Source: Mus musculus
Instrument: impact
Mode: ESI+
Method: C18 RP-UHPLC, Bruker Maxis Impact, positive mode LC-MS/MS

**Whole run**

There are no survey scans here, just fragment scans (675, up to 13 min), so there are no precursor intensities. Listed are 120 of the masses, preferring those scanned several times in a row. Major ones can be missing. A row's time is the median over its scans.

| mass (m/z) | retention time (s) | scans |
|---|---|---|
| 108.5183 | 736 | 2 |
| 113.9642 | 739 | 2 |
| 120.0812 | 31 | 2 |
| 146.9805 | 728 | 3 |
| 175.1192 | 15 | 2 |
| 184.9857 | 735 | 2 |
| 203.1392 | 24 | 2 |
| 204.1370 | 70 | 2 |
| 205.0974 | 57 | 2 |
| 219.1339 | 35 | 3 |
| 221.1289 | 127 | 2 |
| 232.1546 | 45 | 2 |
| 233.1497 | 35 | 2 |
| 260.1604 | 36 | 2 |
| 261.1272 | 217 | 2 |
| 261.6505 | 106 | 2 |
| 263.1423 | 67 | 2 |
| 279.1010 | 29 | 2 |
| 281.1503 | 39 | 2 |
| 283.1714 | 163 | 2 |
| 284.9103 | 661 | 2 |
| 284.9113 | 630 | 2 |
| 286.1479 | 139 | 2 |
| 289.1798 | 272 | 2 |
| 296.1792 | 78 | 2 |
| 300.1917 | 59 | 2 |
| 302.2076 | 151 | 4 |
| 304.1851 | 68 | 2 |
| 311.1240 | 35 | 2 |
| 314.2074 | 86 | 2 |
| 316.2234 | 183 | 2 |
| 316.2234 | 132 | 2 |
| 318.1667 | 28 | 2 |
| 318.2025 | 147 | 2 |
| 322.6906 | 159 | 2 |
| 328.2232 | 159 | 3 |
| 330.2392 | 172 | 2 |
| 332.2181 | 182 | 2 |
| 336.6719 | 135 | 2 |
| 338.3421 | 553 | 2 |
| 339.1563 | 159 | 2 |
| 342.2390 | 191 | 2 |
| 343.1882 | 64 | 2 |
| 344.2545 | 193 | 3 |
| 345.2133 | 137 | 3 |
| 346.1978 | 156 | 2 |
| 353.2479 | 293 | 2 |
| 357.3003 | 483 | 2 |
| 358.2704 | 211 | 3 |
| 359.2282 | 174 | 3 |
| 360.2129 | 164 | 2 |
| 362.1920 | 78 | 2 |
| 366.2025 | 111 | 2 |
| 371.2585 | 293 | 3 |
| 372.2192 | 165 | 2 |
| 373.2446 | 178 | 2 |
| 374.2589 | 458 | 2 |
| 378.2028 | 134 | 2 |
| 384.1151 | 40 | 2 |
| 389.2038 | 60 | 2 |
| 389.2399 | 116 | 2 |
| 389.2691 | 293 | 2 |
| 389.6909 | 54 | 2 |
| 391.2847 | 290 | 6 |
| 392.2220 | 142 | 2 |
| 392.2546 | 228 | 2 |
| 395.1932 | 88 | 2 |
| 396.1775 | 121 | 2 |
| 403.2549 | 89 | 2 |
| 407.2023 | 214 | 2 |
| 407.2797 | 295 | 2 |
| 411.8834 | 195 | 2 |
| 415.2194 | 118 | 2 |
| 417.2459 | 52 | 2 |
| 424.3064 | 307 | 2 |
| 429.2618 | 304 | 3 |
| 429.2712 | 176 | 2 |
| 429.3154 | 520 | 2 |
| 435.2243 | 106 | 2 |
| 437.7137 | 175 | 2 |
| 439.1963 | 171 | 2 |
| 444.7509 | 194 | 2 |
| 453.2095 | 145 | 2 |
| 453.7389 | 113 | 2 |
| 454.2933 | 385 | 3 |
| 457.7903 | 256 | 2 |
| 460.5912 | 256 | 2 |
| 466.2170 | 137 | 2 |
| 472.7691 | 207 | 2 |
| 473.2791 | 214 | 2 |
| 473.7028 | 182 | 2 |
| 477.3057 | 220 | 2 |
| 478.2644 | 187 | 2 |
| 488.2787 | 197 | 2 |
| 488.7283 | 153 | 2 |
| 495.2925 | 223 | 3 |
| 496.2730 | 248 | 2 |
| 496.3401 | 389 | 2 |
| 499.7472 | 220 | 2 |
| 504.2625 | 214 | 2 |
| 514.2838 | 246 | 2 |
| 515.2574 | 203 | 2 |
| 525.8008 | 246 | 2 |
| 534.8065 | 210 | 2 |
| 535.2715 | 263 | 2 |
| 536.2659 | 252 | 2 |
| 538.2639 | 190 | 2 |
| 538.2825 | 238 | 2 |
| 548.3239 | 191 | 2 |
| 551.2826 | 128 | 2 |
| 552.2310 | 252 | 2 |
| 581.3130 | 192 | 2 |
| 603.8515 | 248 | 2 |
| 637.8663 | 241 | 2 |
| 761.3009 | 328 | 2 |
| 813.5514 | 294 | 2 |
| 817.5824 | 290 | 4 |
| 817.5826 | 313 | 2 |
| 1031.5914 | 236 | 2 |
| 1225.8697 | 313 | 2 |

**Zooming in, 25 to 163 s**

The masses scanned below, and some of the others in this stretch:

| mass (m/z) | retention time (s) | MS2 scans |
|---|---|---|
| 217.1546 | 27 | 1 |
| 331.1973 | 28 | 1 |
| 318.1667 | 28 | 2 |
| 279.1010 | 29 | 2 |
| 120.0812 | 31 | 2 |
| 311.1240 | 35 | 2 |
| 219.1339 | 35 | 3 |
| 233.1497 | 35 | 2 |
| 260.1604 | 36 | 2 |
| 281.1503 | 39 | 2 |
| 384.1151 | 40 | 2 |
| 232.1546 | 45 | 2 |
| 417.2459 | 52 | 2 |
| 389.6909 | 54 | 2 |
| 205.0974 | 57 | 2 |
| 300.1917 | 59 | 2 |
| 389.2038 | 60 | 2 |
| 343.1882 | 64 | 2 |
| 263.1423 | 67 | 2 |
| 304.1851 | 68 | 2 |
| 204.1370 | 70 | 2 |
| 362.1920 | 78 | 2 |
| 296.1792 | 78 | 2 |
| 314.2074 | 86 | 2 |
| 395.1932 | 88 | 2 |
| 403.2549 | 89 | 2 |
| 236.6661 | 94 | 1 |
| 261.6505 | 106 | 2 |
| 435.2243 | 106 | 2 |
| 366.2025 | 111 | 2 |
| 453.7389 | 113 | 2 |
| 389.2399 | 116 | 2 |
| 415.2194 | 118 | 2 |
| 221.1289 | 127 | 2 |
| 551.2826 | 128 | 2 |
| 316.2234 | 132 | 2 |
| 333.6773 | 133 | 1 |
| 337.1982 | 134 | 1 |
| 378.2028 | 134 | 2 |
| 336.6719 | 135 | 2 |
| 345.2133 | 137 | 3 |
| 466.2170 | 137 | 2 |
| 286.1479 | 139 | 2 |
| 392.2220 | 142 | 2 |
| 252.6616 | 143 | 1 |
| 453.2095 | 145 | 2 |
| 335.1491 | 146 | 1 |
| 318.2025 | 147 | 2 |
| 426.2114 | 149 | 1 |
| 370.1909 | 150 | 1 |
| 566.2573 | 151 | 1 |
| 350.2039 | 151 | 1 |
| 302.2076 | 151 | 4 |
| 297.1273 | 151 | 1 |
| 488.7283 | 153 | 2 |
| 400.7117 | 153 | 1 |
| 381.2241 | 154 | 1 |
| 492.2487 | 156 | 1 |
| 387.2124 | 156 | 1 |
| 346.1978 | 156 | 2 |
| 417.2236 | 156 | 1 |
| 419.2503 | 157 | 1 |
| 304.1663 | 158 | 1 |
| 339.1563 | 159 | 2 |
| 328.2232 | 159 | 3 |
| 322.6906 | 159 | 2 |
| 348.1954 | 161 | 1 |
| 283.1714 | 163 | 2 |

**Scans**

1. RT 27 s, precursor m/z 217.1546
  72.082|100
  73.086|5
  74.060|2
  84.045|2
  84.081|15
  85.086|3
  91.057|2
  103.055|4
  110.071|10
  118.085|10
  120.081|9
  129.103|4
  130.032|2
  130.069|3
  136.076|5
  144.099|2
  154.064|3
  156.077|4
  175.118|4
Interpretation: Composition C10H21N2O3+; not identified further. This scan alone may not settle the call. Much of the strong signal is not assigned to this ion.

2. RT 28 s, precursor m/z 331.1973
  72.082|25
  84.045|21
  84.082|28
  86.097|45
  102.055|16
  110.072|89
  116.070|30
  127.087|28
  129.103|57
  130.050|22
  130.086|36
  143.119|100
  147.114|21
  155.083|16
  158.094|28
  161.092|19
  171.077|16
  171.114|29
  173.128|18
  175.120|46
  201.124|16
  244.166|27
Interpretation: Ion formula probably C14H27N4O5+. This scan alone may not settle the call.
Fragment ions:
- 84.045: C4H6NO+
- 84.082: C5H10N+
- 86.097: C5H12N+
- 102.055: C4H8NO2+
- 110.072: C5H8N3+
- 116.070: C5H10NO2+
- 127.087: C6H11N2O+
- 130.050: C5H8NO3+
- 130.086: C6H12NO2+
- 143.119: C7H15N2O+ (loss of C7H12N2O4)
- 147.114: C6H15N2O2+ (loss of C8H12N2O3)
- 158.094: C6H12N3O2+ (loss of C8H15NO3)
- 161.092: C6H13N2O3+ (loss of C8H14N2O2)
- 171.077: C7H11N2O3+ (loss of C7H16N2O2)
- 173.128: C8H17N2O2+ (loss of C6H10N2O3)
- 175.120: C6H15N4O2+ (loss of C8H12O3)
- 201.124: C9H17N2O3+ (loss of C5H10N2O2)
- 244.166: C11H22N3O3+ (loss of C3H5NO2)

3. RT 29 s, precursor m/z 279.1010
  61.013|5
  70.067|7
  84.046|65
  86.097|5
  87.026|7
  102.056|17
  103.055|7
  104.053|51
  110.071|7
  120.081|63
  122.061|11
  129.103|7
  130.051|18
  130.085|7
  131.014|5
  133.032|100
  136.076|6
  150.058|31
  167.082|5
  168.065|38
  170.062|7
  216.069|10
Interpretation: [M+H]+ of C10H18N2O5S, probably gamma-Glutamylmethionine, CSCCC(NC(=O)CCC(N)C(=O)O)C(=O)O. Likely class: Carboxylic acids and derivatives.
Ranked candidates for C10H18N2O5S [M+H]+:
- gamma-Glutamylmethionine, CSCCC(NC(=O)CCC(N)C(=O)O)C(=O)O, p=0.78
- something else, p=0.22
Fragment ions:
- 86.097: C5H12N+ (loss of C5H7NO5S)
- 87.026: C4H7S+ (loss of C6H12N2O5)
- 102.056: C4H8NO2+ (piece *CCC(N)C(=O)O)
- 103.055: C8H7+
- 104.053: C4H10NS+ (loss of C6H9NO5)
- 122.061: C7H8NO+
- 130.051: C5H8NO3+ (piece *C(=O)CCC(N)C(=O)O)
- 133.032: C5H9O2S+ (piece *C(CCSC)C(=O)O)
- 150.058: C5H12NO2S+ (piece *NC(CCSC)C(=O)O)
- 167.082: C8H11N2O2+
- 168.065: C8H10NO3+
- 216.069: C9H14NO3S+ (loss of CH5NO2)

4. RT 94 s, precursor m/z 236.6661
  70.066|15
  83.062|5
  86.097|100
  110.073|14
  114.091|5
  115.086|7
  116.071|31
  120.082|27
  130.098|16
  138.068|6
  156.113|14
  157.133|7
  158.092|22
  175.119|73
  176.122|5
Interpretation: No confident formula. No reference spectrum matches.

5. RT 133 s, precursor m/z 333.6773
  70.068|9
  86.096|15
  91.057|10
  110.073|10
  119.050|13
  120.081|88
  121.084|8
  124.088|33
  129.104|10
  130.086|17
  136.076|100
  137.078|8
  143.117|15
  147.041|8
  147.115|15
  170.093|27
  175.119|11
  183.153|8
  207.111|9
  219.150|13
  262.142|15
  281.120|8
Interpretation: Small ions: 86.096 C5H12N+. No confident formula. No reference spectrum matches.

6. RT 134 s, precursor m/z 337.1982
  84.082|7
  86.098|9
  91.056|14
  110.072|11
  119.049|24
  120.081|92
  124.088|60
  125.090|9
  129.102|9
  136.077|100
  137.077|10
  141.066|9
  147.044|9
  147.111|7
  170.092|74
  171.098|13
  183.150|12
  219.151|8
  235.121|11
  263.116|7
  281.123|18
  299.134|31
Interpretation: Small ions: 170.092 C7H12N3O2+. No confident formula. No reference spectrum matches.

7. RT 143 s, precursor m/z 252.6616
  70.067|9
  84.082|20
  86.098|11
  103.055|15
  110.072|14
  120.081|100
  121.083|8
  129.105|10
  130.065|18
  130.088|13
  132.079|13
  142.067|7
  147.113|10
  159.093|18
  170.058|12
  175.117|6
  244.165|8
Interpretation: No confident formula. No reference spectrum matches.

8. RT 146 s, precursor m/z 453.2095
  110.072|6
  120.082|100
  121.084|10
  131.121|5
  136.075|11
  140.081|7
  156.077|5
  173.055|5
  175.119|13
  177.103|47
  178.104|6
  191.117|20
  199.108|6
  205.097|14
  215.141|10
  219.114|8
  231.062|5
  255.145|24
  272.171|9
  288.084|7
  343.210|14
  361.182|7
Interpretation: Small ions: 156.077 C6H10N3O2+, 110.072 C5H8N3+. No confident formula. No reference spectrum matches.

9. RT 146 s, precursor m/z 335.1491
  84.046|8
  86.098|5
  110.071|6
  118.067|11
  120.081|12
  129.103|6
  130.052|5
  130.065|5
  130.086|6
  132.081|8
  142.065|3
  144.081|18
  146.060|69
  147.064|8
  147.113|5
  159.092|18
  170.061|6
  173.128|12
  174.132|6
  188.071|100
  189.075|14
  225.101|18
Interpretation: Small ions: 159.092 C10H11N2+, 144.081 C10H10N+, 132.081 C9H10N+, 130.086 C6H12NO2+, 130.065 C9H8N+, 110.071 C5H8N3+. No confident formula. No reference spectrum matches.

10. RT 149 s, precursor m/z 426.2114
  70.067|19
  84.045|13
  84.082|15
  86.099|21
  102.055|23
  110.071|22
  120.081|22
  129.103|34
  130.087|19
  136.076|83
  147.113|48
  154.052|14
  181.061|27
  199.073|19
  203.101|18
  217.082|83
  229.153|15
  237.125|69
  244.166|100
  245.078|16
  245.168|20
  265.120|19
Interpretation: Small ions: 147.113 C6H15N2O2+, 130.087 C6H12NO2+, 110.071 C5H8N3+, 102.055 C4H8NO2+. No confident formula. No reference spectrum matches.

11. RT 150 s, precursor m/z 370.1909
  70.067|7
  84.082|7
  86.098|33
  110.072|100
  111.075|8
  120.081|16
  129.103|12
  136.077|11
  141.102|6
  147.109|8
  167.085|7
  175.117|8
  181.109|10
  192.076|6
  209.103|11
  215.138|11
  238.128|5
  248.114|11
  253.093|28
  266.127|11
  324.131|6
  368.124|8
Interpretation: Small ions: 110.072 C5H8N3+. No confident formula. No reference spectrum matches.

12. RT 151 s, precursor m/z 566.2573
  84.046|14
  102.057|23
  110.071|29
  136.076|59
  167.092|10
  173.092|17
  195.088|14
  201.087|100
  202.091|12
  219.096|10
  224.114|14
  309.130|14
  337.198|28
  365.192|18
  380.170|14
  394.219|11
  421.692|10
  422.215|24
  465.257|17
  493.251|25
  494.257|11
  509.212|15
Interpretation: Ion formula probably C24H36N7O9+.
Fragment ions:
- 110.071: C5H8N3+
- 173.092: C7H13N2O3+
- 195.088: C8H11N4O2+
- 201.087: C8H13N2O4+
- 224.114: C8H18NO6+
- 365.192: C15H29N2O8+
- 394.219: C16H32N3O8+ (loss of C8H4N4O)
- 509.212: C22H31N5O9+•

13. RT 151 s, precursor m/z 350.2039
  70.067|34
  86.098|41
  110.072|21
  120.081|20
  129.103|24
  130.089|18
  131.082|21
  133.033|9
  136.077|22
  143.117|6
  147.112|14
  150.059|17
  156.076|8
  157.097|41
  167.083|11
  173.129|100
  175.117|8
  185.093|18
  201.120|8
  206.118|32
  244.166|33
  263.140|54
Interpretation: Small ions: 173.129 C8H17N2O2+, 131.082 C5H11N2O2+, 110.072 C5H8N3+. No confident formula. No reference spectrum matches.

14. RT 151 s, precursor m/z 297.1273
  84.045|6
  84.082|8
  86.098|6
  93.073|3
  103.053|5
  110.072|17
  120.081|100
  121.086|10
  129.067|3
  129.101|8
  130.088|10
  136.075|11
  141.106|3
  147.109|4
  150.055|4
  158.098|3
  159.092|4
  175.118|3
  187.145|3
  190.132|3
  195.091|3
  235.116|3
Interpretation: Tentatively H-Phe-Met-OH, CSCCC(NC(=O)C(N)Cc1ccccc1)C(=O)O or a related isomer (C14H20N2O3S, [M+H]+). Likely class: Carboxylic acids and derivatives.
Fragment ions:
- 84.045: C4H6NO+
- 84.082: C5H10N+
- 150.055: C8H8NO2+ (loss of C6H13NOS)
- 159.092: C10H11N2+ (loss of C4H10O3S)

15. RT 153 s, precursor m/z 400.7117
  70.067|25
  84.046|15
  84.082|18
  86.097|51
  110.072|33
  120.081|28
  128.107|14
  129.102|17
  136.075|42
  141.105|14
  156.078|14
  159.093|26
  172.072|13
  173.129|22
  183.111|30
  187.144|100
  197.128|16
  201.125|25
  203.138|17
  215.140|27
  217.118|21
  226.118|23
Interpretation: Small ions: 173.129 C8H17N2O2+, 172.072 C6H10N3O3+, 128.107 C7H14NO+, 86.097 C5H12N+. No confident formula. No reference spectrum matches.

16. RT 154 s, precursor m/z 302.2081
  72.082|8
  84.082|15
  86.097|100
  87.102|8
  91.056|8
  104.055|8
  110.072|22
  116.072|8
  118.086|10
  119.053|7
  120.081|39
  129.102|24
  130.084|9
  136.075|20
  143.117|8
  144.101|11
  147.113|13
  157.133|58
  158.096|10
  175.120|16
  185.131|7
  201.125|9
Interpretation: Ion C14H28N3O4+, likely [M+H]+ of C14H27N3O4; structure open.
Ranked candidates for C14H27N3O4 [M+H]+:
- Ala-Ile-Val, CCC(C)C(NC(=O)C(C)N)C(=O)NC(C(=O)O)C(C)C, p=0.06
- Ala-Leu-Val, CC(C)CC(NC(=O)C(C)N)C(=O)NC(C(=O)O)C(C)C, p=0.04
- something else, p=0.90
Fragment ions:
- 86.097: C5H12N+
- 110.072: C5H8N3+ (loss of C9H20O4)
- 116.072: C5H10NO2+ (loss of C9H18N2O2)
- 118.086: C5H12NO2+ (loss of C9H16N2O2)
- 143.117: C7H15N2O+ (loss of C7H13NO3)
- 144.101: C7H14NO2+ (loss of C7H14N2O2)
- 147.113: C6H15N2O2+ (loss of C8H13NO2)
- 157.133: C8H17N2O+ (loss of C6H11NO3)
- 158.096: C11H12N+

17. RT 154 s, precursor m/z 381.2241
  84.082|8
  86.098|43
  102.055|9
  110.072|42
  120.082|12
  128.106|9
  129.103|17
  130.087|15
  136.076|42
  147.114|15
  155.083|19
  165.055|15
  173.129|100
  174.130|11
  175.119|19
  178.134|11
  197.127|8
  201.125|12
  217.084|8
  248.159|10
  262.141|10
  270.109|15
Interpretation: Small ions: 173.129 C8H17N2O2+, 110.072 C5H8N3+, 102.055 C4H8NO2+. No confident formula. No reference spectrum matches.

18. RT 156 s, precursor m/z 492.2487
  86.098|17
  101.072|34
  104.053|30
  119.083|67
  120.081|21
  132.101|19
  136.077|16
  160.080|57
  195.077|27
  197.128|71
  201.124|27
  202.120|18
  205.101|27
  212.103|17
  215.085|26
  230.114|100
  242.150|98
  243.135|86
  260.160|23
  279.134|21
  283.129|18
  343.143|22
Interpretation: Ion C20H38N5O7S+, likely [M+H]+ of C20H37N5O7S; structure open.
Ranked candidates for C20H37N5O7S [M+H]+:
- CSCCC(N)C(=O)NC(C(=O)NC(CCC(N)=O)C(=O)NC(CC(C)C)C(=O)O)C(C)O (in silico), p=0.08
- CCC(C)C(NC(=O)C(CCC(N)=O)NC(=O)C(NC(=O)C(N)CCSC)C(C)O)C(=O)O (in silico), p=0.04
- something else, p=0.88
Fragment ions:
- 101.072: C4H9N2O+
- 104.053: C4H10NS+
- 119.083: C4H11N2O2+
- 132.101: C6H14NO2+
- 160.080: C7H14NOS+
- 195.077: C9H11N2O3+
- 197.128: C10H17N2O2+
- 201.124: C9H17N2O3+
- 202.120: C8H16N3O3+
- 212.103: C9H14N3O3+
- 215.085: C9H15N2O2S+
- 230.114: C9H16N3O4+
- 242.150: C11H20N3O3+
- 243.135: C11H19N2O4+
- 260.160: C17H24S+•
- 279.134: C14H19N2O4+
- 283.129: C13H19N2O5+
- 343.143: C14H23N4O4S+ (loss of C6H15NO3)

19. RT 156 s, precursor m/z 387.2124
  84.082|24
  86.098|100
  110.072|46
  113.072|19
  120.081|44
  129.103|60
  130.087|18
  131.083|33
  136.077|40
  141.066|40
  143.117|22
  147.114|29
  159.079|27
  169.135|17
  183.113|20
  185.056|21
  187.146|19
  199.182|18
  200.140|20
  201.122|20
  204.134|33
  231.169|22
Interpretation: Small ions: 141.066 C6H9N2O2+, 130.087 C6H12NO2+. No confident formula. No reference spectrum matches.

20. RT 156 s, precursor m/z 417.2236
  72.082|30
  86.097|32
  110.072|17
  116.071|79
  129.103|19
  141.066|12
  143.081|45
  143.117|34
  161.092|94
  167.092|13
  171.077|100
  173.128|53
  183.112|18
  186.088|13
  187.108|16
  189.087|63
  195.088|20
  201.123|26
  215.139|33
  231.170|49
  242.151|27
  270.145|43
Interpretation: Small ions: 171.077 C7H11N2O3+, 167.092 C6H15O5+, 161.092 C6H13N2O3+, 143.081 C6H11N2O2+, 141.066 C6H9N2O2+, 116.071 C5H10NO2+, 110.072 C5H8N3+. No confident formula. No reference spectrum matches.

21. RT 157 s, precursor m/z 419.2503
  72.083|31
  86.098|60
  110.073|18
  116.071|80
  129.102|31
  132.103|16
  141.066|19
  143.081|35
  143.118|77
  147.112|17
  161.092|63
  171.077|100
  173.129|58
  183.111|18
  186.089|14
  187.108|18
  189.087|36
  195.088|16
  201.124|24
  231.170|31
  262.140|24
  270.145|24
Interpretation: Ion C18H35N4O7+, likely [M+H]+ of C18H34N4O7; structure open.
Ranked candidates for C18H34N4O7 [M+H]+:
- CC(C)CC(NC(=O)C(NC(=O)C(NC(=O)C(N)CO)C(C)O)C(C)C)C(=O)O, p=0.17
- CCC(C)C(NC(=O)C(NC(=O)C(NC(=O)C(N)CO)C(C)O)C(C)C)C(=O)O (in silico), p=0.05
- something else, p=0.78
Fragment ions:
- 116.071: C5H10NO2+
- 132.103: C6H14NO2+
- 141.066: C6H9N2O2+
- 143.081: C6H11N2O2+
- 143.118: C7H15N2O+
- 147.112: C6H15N2O2+
- 161.092: C6H13N2O3+
- 171.077: C7H11N2O3+
- 173.129: C8H17N2O2+
- 187.108: C8H15N2O3+
- 189.087: C7H13N2O4+
- 201.124: C9H17N2O3+
- 231.170: C11H23N2O3+ (loss of C7H12N2O4)
- 262.140: C10H20N3O5+ (loss of C8H15NO2)
- 270.145: C12H20N3O4+ (loss of C6H15NO3)

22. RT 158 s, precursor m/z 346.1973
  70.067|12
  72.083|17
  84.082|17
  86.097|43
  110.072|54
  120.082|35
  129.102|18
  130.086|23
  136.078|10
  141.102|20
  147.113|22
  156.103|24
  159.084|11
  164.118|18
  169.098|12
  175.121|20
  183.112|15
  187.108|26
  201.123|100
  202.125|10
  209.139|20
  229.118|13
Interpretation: Ion formula probably C15H28N3O6+.
Ranked candidates for C15H27N3O6 [M+H]+:
- Leu-Asp-Val, CC(C)CC(N)C(=O)NC(CC(=O)O)C(=O)NC(C(=O)O)C(C)C, p=0.16
- Ile-Asp-Val, CCC(C)C(N)C(=O)NC(CC(=O)O)C(=O)NC(C(=O)O)C(C)C, p=0.07
- Asp-Ile-Val, CCC(C)C(NC(=O)C(N)CC(=O)O)C(=O)NC(C(=O)O)C(C)C, p=0.06
- Asp-Leu-Val, CC(C)CC(NC(=O)C(N)CC(=O)O)C(=O)NC(C(=O)O)C(C)C, p=0.05
- Val-Asp-Ile, CCC(C)C(NC(=O)C(CC(=O)O)NC(=O)C(N)C(C)C)C(=O)O, p=0.04
- something else, p=0.62
Fragment ions:
- 86.097: C5H12N+
- 110.072: C5H8N3+
- 130.086: C6H12NO2+
- 141.102: C7H13N2O+
- 147.113: C6H15N2O2+ (loss of C9H13NO4)
- 156.103: C8H14NO2+ (loss of C7H14N2O4)
- 164.118: C9H14N3+ (loss of C6H14O6)
- 169.098: C8H13N2O2+ (loss of C7H15NO4)
- 187.108: C8H15N2O3+ (loss of C7H13NO3)
- 201.123: C9H17N2O3+ (loss of C6H11NO3)
- 209.139: C9H21O5+ (loss of C6H7N3O)

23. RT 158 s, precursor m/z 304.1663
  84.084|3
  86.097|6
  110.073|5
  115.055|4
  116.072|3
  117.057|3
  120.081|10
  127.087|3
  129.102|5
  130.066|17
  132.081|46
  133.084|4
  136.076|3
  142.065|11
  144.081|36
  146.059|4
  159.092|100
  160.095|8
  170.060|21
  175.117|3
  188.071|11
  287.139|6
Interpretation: [M+H]+ of C16H21N3O3; probably tryptophylvaline, CC(C)C(NC(=O)C(N)Cc1c[nH]c2ccccc12)C(=O)O or a near isomer. Likely class: Carboxylic acids and derivatives.
Fragment ions:
- 86.097: C5H12N+
- 115.055: C9H7+ (loss of C7H15N3O3)
- 130.066: C9H8N+ (loss of C7H14N2O3)
- 132.081: C9H10N+ (loss of C7H12N2O3)
- 142.065: C10H8N+ (loss of C6H14N2O3)
- 144.081: C10H10N+ (loss of C6H12N2O3)
- 159.092: C10H11N2+ (loss of C6H11NO3)
- 170.060: C11H8NO+ (loss of C5H14N2O2)
- 188.071: C11H10NO2+ (loss of C5H12N2O)
- 287.139: C16H19N2O3+ (loss of NH3)

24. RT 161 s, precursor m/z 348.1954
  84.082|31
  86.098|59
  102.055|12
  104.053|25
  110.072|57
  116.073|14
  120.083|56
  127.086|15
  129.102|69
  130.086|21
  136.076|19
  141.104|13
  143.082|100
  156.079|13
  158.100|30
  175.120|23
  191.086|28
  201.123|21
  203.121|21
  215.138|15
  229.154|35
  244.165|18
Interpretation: Small ions: 143.082 C6H11N2O2+, 130.086 C6H12NO2+, 102.055 C4H8NO2+. No confident formula. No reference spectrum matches.

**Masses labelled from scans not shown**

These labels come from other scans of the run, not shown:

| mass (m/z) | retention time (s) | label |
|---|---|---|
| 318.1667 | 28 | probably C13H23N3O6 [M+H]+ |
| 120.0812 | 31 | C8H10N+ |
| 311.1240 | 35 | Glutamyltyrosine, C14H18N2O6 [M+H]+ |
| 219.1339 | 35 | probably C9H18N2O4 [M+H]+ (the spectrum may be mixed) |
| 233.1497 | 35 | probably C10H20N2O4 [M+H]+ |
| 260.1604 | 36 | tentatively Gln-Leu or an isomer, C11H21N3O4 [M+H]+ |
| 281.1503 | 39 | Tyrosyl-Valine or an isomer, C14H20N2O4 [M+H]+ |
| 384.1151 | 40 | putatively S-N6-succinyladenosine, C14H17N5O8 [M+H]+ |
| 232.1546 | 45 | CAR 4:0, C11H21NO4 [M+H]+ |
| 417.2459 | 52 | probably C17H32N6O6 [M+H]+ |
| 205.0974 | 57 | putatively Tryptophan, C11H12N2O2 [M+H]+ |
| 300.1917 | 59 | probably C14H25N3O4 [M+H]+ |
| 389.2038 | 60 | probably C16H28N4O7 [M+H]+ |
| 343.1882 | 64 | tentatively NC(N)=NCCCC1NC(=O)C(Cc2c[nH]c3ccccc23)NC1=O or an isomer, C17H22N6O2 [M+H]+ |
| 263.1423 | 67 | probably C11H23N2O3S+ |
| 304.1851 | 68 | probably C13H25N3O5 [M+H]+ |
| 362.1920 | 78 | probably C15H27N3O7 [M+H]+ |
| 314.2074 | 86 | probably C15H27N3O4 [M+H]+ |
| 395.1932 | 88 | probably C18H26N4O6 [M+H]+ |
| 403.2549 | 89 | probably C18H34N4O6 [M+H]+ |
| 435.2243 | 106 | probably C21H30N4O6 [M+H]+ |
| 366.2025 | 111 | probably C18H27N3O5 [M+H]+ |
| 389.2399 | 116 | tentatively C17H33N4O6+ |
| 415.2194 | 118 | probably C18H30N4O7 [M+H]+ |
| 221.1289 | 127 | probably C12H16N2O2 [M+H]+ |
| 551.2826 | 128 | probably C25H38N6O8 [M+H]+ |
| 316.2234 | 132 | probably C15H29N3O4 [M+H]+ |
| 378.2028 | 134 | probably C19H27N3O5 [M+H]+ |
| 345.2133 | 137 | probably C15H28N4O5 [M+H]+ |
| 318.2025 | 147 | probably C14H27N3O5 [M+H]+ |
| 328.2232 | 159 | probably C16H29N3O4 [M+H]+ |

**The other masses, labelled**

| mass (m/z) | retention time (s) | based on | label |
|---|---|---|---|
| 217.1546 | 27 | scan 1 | probably C10H21N2O3+ (the spectrum may be mixed) |
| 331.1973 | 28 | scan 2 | tentatively C14H27N4O5+ |
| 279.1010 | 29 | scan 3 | likely gamma-Glutamylmethionine, C10H18N2O5S [M+H]+ |
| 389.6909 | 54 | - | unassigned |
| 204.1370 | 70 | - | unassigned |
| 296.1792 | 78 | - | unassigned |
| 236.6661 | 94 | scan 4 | unassigned |
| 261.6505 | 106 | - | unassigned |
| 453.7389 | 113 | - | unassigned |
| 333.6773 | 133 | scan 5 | unassigned |
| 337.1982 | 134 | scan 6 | unassigned |
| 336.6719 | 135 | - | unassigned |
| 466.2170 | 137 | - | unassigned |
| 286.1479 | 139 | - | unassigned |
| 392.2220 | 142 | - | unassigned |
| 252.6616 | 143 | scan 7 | unassigned |
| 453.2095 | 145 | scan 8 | unassigned |
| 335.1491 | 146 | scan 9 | unassigned |
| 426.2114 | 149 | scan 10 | unassigned |
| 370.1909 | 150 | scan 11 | unassigned |
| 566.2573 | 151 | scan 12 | tentatively C24H36N7O9+ |
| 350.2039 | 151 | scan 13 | unassigned |
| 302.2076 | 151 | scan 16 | probably C14H27N3O4 [M+H]+ |
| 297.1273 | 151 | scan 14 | tentatively H-Phe-Met-OH or an isomer, C14H20N2O3S [M+H]+ |
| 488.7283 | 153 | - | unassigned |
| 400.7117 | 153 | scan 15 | unassigned |
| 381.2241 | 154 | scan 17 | unassigned |
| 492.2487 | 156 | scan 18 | probably C20H37N5O7S [M+H]+ |
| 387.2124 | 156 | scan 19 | unassigned |
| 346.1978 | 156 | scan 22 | tentatively C15H28N3O6+ |
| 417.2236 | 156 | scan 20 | unassigned |
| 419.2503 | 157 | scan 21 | probably C18H34N4O7 [M+H]+ |
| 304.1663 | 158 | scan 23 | likely tryptophylvaline or an isomer, C16H21N3O3 [M+H]+ |
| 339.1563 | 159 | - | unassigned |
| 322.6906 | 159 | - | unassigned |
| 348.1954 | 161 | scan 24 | unassigned |
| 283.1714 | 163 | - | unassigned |